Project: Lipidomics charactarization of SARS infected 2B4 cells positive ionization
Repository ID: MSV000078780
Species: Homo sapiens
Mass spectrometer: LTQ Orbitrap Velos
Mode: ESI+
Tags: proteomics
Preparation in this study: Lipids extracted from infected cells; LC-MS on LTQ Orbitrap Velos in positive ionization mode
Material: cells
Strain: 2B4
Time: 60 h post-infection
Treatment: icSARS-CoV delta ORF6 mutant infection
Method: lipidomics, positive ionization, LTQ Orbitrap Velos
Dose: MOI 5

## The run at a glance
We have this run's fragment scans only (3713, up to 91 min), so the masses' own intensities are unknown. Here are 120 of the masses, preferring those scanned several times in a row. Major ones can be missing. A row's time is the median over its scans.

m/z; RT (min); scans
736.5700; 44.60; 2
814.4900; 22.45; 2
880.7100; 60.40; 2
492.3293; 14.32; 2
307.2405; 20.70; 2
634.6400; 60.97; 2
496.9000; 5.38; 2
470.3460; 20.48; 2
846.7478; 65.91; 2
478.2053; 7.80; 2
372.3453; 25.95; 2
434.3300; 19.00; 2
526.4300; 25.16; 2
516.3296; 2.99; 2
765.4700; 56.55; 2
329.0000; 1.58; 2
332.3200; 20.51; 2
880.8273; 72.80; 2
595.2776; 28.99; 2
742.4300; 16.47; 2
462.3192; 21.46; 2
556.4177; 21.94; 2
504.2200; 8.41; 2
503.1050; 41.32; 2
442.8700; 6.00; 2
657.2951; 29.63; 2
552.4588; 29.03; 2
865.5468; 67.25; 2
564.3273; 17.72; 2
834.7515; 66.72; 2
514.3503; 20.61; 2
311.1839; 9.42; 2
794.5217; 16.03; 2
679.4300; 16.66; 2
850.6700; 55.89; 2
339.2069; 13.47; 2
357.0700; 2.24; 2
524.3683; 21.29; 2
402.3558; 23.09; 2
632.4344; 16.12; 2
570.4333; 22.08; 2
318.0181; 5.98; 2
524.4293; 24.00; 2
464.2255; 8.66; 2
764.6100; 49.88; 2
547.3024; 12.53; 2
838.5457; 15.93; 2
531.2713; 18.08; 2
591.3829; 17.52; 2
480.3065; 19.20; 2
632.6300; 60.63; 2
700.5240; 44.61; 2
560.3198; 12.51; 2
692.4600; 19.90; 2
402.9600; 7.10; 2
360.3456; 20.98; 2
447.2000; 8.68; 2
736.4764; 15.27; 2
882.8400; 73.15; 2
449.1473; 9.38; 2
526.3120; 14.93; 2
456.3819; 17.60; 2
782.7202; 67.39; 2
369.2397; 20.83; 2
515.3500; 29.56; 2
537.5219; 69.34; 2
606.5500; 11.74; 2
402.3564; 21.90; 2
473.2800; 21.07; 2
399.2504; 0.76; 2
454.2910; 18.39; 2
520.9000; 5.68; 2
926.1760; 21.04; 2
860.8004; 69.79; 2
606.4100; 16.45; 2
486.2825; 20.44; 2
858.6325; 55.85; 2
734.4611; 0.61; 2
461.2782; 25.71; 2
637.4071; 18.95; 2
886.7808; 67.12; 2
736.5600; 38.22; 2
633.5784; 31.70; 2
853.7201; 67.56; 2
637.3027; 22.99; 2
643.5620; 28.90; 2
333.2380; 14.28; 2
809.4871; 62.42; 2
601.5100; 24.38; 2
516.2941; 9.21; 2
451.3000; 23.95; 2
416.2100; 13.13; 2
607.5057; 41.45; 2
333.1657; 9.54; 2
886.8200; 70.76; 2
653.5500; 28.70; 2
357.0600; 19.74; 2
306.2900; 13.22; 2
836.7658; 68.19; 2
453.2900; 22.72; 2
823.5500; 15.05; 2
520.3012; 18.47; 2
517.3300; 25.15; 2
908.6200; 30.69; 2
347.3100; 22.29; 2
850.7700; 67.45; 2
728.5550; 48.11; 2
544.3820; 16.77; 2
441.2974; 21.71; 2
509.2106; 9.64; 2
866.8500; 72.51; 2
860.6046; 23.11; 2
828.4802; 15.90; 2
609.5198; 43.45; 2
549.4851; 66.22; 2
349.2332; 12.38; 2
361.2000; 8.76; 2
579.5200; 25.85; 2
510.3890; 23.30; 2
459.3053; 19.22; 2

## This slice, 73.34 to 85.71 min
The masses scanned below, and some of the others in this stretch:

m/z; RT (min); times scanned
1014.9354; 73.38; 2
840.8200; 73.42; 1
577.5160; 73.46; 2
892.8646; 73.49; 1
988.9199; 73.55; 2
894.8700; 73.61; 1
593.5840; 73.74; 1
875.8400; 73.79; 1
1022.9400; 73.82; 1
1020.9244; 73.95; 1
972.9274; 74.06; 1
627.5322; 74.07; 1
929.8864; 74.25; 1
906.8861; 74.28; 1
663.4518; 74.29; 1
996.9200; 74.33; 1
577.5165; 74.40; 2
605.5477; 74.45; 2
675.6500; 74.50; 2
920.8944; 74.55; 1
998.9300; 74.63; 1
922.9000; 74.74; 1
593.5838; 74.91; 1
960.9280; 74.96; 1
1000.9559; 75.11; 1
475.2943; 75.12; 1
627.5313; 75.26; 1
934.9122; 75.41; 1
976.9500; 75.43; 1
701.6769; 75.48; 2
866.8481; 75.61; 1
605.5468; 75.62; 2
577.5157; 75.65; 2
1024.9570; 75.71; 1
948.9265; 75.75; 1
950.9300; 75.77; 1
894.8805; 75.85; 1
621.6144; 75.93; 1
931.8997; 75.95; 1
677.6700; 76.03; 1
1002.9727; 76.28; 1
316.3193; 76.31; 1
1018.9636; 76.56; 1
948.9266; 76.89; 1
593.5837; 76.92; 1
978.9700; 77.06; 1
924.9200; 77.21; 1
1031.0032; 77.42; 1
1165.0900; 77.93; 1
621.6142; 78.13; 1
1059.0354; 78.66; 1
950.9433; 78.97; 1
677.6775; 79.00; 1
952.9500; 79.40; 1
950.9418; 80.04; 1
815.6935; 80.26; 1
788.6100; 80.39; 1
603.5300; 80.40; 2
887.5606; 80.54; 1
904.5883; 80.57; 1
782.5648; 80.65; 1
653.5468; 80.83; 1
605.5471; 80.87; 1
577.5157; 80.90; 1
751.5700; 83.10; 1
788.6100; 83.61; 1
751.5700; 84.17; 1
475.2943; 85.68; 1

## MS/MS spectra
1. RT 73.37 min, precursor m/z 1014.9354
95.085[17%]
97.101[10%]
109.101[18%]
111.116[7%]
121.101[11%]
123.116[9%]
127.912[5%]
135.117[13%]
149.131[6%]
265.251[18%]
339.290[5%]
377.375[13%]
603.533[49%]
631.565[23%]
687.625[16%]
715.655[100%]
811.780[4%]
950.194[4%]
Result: Level 3: TG 62:3 | C65H120O6 | [M+NH4]+. Only the total of carbons and double bonds is known.
Peaks:
  95.085 C7H11+
  97.101 C7H13+
  109.101 C8H13+
  111.116 C8H15+
  121.101 C9H13+
  123.116 C9H15+
  135.117 C10H15+
  265.251 C18H33O+
  377.375 C26H49O+
  603.533 C39H71O4+
  631.565 C41H75O4+
  687.625 C45H83O4+
  715.655 C47H87O4+

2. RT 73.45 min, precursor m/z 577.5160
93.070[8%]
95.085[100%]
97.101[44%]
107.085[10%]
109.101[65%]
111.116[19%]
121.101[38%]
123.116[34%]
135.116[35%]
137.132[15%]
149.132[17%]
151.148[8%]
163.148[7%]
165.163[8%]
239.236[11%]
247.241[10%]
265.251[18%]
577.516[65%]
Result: The ion is C37H69O4+. (p = 1.00). Class: Glycerolipids.
Peaks:
  93.070 C7H9+
  95.085 C7H11+
  97.101 C7H13+
  107.085 C8H11+
  109.101 C8H13+
  111.116 C8H15+
  121.101 C9H13+
  123.116 C9H15+
  135.116 C10H15+
  137.132 C10H17+
  149.132 C11H17+
  151.148 C11H19+
  163.148 C12H19+
  165.163 C12H21+
  239.236 C16H31O+
  247.241 C18H31+
  265.251 C18H33O+
  577.516 C37H69O4+ precursor

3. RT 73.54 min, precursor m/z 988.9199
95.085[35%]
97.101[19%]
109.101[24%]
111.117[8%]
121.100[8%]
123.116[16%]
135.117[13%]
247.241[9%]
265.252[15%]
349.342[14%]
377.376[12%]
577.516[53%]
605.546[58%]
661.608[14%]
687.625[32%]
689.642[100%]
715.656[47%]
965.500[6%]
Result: Lipid: TG 60:2 (C63H118O6, [M+NH4]+).
Peaks:
  95.085 C7H11+
  97.101 C7H13+
  109.101 C8H13+
  111.117 C8H15+
  121.100 C9H13+
  123.116 C9H15+
  135.117 C10H15+
  247.241 C18H31+
  265.252 C18H33O+
  377.376 C26H49O+
  577.516 C37H69O4+
  605.546 C39H73O4+
  661.608 C43H81O4+
  687.625 C45H83O4+
  689.642 C45H85O4+
  715.656 C47H87O4+

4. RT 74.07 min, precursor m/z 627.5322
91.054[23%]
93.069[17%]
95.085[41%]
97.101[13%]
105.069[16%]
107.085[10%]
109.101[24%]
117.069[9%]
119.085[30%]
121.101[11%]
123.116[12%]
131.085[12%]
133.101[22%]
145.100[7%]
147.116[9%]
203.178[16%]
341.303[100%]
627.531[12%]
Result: C41H71O4+; most likely C41H72O5 as [M+H-H2O]+. No structure assigned. (p = 0.95). Class: Glycerolipids.
Peaks:
  91.054 C7H7+
  93.069 C7H9+
  95.085 C7H11+
  97.101 C7H13+
  105.069 C8H9+
  107.085 C8H11+
  109.101 C8H13+
  117.069 C9H9+
  119.085 C9H11+
  121.101 C9H13+
  123.116 C9H15+
  131.085 C10H11+
  133.101 C10H13+
  145.100 C11H13+
  147.116 C11H15+
  203.178 C15H23+
  341.303 C21H41O3+
  627.531 C41H71O4+ precursor

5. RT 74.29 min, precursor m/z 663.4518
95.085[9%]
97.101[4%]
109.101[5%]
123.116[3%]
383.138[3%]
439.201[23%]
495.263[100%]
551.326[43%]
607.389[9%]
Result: [M+H]+, C42H63O4P, CC(C)(C)c1cc(C(C)(C)C)ccc1OP(=O)(Oc1ccc(C(C)(C)C)cc1C(C)(C)C)Oc1ccc(C(C)(C)C)cc1C(C)(C)C, Tris(2,4-di-tert-butylphenyl)phosphate [level 2]. (Organic acids and derivatives > Organic phosphoric acids and derivatives).
Peaks:
  383.138 C22H24O4P+
  439.201 C26H32O4P+
  495.263 C30H40O4P+
  551.326 C34H48O4P+
  607.389 C38H56O4P+ loss of C4H8

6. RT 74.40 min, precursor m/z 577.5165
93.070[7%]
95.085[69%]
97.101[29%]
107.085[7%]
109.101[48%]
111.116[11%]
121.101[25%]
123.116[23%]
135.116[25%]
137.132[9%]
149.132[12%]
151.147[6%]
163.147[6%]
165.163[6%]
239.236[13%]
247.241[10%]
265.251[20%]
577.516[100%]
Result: The ion is C37H69O4+. (p = 1.00). Class: Glycerolipids.
Peaks:
  93.070 C7H9+
  95.085 C7H11+
  97.101 C7H13+
  107.085 C8H11+
  109.101 C8H13+
  111.116 C8H15+
  121.101 C9H13+
  123.116 C9H15+
  135.116 C10H15+
  137.132 C10H17+
  149.132 C11H17+
  151.147 C11H19+
  163.147 C12H19+
  165.163 C12H21+
  239.236 C16H31O+
  247.241 C18H31+
  265.251 C18H33O+
  577.516 C37H69O4+ precursor

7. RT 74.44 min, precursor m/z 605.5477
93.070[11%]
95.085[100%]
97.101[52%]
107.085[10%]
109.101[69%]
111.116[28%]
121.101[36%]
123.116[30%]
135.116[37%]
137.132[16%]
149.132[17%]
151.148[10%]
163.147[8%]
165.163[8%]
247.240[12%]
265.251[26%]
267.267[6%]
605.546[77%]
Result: C39H73O4+; most likely C39H74O5 as [M+H-H2O]+. No structure assigned. (p = 0.95). Class: Glycerolipids.
Peaks:
  93.070 C7H9+
  95.085 C7H11+
  97.101 C7H13+
  107.085 C8H11+
  109.101 C8H13+
  111.116 C8H15+
  121.101 C9H13+
  123.116 C9H15+
  135.116 C10H15+
  137.132 C10H17+
  149.132 C11H17+
  151.148 C11H19+
  163.147 C12H19+
  165.163 C12H21+
  247.240 C18H31+
  265.251 C18H33O+
  267.267 C18H35O+
  605.546 C39H73O4+ precursor

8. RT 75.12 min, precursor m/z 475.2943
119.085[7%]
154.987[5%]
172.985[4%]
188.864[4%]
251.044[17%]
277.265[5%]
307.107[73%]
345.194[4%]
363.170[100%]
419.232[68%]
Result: C28H44O4P+; most likely C28H43O4P as [M+H]+. No structure assigned. (p = 0.99). Class: Organic phosphoric acids and derivatives.
Chance of each structure for C28H43O4P [M+H]+:
  bis(2,4-ditert-butylphenyl) hydrogen phosphate, CC(C)(C)c1ccc(OP(=O)(O)Oc2ccc(C(C)(C)C)cc2C(C)(C)C)c(C(C)(C)C)c1, p=0.35
  something else, p=0.65
Peaks:
  119.085 C9H11+
  307.107 C16H20O4P+
  363.170 C20H28O4P+
  419.232 C24H36O4P+ loss of C4H8

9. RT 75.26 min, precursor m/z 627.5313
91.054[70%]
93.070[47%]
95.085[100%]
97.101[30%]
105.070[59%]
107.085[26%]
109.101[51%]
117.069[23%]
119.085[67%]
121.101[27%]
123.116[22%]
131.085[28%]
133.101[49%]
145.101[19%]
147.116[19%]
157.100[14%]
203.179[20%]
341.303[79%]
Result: C41H71O4+; most likely C41H72O5 as [M+H-H2O]+. No structure assigned. (p = 0.95). Class: Glycerolipids.
Peaks:
  91.054 C7H7+
  93.070 C7H9+
  95.085 C7H11+
  97.101 C7H13+
  105.070 C8H9+
  107.085 C8H11+
  109.101 C8H13+
  117.069 C9H9+
  119.085 C9H11+
  121.101 C9H13+
  123.116 C9H15+
  131.085 C10H11+
  133.101 C10H13+
  145.101 C11H13+
  147.116 C11H15+
  157.100 C12H13+
  203.179 C15H23+
  341.303 C21H41O3+

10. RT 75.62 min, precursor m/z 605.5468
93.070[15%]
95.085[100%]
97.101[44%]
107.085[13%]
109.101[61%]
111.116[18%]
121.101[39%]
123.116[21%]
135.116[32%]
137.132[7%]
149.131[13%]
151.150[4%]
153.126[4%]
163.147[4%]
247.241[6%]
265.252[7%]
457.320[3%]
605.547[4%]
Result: C39H73O4+; most likely C39H74O5 as [M+H-H2O]+. No structure assigned. (p = 0.93).
Peaks:
  93.070 C7H9+
  95.085 C7H11+
  97.101 C7H13+
  107.085 C8H11+
  109.101 C8H13+
  111.116 C8H15+
  121.101 C9H13+
  123.116 C9H15+
  135.116 C10H15+
  137.132 C10H17+
  149.131 C11H17+
  153.126 C10H17O+
  163.147 C12H19+
  247.241 C18H31+
  265.252 C18H33O+
  605.547 C39H73O4+ precursor

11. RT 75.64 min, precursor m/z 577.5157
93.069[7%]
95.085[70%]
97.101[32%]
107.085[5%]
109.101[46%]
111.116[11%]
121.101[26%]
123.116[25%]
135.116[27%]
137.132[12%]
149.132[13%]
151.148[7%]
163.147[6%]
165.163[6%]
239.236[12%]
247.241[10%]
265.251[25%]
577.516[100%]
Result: The ion is C37H69O4+. (p = 1.00). Class: Glycerolipids.
Peaks:
  93.069 C7H9+
  95.085 C7H11+
  97.101 C7H13+
  107.085 C8H11+
  109.101 C8H13+
  111.116 C8H15+
  121.101 C9H13+
  123.116 C9H15+
  135.116 C10H15+
  137.132 C10H17+
  149.132 C11H17+
  151.148 C11H19+
  163.147 C12H19+
  165.163 C12H21+
  239.236 C16H31O+
  247.241 C18H31+
  265.251 C18H33O+
  577.516 C37H69O4+ precursor

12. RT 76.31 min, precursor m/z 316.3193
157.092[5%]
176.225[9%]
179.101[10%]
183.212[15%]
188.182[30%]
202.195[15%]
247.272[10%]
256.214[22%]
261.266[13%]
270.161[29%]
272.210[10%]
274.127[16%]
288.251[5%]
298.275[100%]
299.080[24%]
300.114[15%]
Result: Ion formula probably C19H42NO2+.

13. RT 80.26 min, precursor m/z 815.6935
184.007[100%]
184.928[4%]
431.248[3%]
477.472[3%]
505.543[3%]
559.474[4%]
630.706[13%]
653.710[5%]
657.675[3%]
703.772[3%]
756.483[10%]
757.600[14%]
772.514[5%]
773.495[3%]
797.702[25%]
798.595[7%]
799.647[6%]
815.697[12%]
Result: Ion formula probably C47H96N2O6P+. This scan alone may not settle the call.

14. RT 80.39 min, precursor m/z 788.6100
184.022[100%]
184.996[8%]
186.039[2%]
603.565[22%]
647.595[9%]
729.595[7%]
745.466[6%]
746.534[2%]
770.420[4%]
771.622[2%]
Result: Ion formula probably C44H87NO8P+. This scan alone may not settle the call.

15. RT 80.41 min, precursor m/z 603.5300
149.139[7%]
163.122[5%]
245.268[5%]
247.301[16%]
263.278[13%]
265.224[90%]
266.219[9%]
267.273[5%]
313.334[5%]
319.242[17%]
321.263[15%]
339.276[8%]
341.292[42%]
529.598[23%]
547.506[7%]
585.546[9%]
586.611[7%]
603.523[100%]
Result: Low-mass fragments fit 163.122 C10H15N2+, 149.139 C5H17N4O+. Formula: undetermined. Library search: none.

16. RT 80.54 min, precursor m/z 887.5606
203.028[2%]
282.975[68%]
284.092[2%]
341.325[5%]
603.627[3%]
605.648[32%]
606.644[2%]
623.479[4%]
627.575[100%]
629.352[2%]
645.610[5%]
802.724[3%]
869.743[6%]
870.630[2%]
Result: Ion formula probably C47H84O13P+. This scan alone may not settle the call.

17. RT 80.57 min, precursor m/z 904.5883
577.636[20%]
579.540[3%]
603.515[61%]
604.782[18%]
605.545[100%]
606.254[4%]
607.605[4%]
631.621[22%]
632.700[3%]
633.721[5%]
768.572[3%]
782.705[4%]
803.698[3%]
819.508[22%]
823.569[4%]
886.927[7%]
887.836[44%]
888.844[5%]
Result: Ion formula probably C47H87NO13P+. This scan alone may not settle the call.

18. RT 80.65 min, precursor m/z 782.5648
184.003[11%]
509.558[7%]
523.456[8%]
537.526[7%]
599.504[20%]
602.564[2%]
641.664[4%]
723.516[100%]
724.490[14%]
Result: A weak lead: PC 34:1, C42H82NO8P, [M+Na]+. This scan alone may not settle the call. (p = 0.50)

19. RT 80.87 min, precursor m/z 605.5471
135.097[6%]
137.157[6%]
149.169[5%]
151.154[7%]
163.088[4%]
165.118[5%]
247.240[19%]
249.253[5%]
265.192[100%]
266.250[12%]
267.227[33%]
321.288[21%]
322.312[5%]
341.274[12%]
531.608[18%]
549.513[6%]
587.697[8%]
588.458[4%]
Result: The ion is C39H73O4+. This scan alone may not settle the call.

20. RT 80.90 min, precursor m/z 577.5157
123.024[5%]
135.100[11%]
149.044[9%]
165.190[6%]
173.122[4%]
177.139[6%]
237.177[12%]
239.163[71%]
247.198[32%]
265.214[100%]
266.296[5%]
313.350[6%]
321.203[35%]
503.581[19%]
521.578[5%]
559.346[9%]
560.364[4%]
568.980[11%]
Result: Ion formula probably C37H69O4+. (p = 0.83).
Peaks:
  239.163 C14H23O3+
  265.214 C17H29O2+

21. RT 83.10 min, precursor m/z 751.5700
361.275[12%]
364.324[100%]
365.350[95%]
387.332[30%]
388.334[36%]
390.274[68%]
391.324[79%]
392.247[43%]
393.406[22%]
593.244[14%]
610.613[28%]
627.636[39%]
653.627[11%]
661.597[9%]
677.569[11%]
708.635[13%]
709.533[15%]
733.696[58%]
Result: Mass differences fit C2H2O3 to 677.569. Candidate ion formulas, none certain: C43H80N2O6P+, score 0.15. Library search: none.

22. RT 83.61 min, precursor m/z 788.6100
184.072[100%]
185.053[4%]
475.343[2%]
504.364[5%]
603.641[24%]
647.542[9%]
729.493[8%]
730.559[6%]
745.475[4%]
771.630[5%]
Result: Lipid: PC 36:1 (C44H86NO8P, [M+H]+). Sum composition; the individual chains are not resolved.
Peaks:
  184.072 C5H15NO4P+
  603.641 C42H83O+

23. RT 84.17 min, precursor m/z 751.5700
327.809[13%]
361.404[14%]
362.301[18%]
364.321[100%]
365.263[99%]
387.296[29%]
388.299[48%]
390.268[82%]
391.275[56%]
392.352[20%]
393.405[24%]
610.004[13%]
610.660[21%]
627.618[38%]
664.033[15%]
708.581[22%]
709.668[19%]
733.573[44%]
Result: Candidate ion formulas, none certain: C43H80N2O6P+, score 0.15. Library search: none.

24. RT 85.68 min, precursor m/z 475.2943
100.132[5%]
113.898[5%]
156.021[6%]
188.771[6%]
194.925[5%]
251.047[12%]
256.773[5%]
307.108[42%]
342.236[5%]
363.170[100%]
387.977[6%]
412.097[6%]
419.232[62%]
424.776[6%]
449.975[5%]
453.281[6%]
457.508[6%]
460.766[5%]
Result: Ion formula probably C28H44O4P+. The call may need more than this one scan. (p = 0.63).
Chance of each structure for C28H43O4P [M+H]+:
  bis(2,4-ditert-butylphenyl) hydrogen phosphate, CC(C)(C)c1ccc(OP(=O)(O)Oc2ccc(C(C)(C)C)cc2C(C)(C)C)c(C(C)(C)C)c1, p=0.19
  bis(3,5-ditert-butyl-4-hydroxyphenyl)phosphinic acid, CC(C)(C)c1cc(P(=O)(O)c2cc(C(C)(C)C)c(O)c(C(C)(C)C)c2)cc(C(C)(C)C)c1O, p=0.03
  CC(C)(C)c1cc(-c2cc(C(C)(C)C)cc(C(C)(C)C)c2OP(O)O)c(O)c(C(C)(C)C)c1, p=0.03
  bis(3,5-ditert-butylphenyl) hydrogen phosphate, CC(C)(C)c1cc(OP(=O)(O)Oc2cc(C(C)(C)C)cc(C(C)(C)C)c2)cc(C(C)(C)C)c1, p=0.03
  something else, p=0.72
Peaks:
  307.108 C16H20O4P+
  363.170 C20H28O4P+
  419.232 C24H36O4P+ loss of C4H8

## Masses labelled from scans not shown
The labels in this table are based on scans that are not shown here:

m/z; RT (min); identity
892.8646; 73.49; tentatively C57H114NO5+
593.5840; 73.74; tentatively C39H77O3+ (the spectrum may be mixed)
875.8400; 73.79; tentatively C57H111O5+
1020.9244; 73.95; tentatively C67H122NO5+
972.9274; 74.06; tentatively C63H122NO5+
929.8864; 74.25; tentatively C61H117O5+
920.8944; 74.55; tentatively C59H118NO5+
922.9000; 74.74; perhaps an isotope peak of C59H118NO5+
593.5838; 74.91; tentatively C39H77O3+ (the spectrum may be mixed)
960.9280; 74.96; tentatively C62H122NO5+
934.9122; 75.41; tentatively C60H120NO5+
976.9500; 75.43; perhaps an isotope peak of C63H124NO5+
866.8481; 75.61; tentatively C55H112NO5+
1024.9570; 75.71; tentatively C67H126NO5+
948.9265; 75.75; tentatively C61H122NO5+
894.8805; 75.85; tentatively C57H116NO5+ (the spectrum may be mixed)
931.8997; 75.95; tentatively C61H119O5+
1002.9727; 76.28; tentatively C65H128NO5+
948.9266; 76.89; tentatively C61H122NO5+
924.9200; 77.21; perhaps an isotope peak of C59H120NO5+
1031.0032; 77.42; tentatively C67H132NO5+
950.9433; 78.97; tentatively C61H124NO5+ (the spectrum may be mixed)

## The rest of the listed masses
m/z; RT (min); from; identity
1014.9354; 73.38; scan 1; TG 62:3, C65H120O6 [M+NH4]+
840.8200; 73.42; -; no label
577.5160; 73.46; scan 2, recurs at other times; C37H69O4+ (perhaps background, or a peak's tail)
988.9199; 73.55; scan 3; TG 60:2, C63H118O6 [M+NH4]+
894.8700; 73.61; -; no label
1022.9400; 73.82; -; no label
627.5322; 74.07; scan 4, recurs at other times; probably C41H72O5 [M+H-H2O]+ (perhaps background, or a peak's tail)
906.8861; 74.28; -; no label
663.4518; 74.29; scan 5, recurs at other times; putatively Tris(2,4-di-tert-butylphenyl)phosphate, C42H63O4P [M+H]+, usually a lab contaminant (perhaps background, or a peak's tail)
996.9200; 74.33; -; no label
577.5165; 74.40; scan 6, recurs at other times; C37H69O4+ (perhaps background, or a peak's tail)
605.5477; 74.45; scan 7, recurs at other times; probably C39H74O5 [M+H-H2O]+ (perhaps background, or a peak's tail)
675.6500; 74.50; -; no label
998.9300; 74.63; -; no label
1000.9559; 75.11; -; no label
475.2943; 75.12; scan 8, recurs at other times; probably C28H43O4P [M+H]+ (perhaps background, or a peak's tail)
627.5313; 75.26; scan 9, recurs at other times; probably C41H72O5 [M+H-H2O]+ (perhaps background, or a peak's tail)
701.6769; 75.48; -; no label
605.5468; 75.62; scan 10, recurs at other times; probably C39H74O5 [M+H-H2O]+ (perhaps background, or a peak's tail)
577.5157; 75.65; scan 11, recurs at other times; C37H69O4+ (perhaps background, or a peak's tail)
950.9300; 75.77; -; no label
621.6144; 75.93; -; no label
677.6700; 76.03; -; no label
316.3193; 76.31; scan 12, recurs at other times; tentatively C19H42NO2+ (perhaps background, or a peak's tail)
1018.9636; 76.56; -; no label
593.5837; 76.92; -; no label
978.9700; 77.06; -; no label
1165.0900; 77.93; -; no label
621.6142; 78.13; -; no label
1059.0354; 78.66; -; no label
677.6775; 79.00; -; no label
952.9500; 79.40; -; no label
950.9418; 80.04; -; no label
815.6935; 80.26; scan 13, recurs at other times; tentatively C47H96N2O6P+ (perhaps background, or a peak's tail)
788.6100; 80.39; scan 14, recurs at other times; tentatively C44H87NO8P+ (perhaps background, or a peak's tail)
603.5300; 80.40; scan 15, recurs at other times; no label (perhaps background, or a peak's tail)
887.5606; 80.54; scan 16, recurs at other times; tentatively C47H84O13P+ (perhaps background, or a peak's tail)
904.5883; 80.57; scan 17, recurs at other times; tentatively C47H87NO13P+ (perhaps background, or a peak's tail)
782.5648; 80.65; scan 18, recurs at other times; tentatively PC 34:1, C42H82NO8P [M+Na]+ (perhaps background, or a peak's tail)
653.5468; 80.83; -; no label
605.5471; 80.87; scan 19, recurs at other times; probably C39H73O4+ (perhaps background, or a peak's tail)
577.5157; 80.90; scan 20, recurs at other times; tentatively C37H69O4+ (perhaps background, or a peak's tail)
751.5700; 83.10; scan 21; no label
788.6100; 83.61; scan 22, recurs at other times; PC 36:1, C44H86NO8P [M+H]+ (perhaps background, or a peak's tail)
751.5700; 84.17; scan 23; no label
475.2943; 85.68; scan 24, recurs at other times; tentatively C28H44O4P+ (perhaps background, or a peak's tail)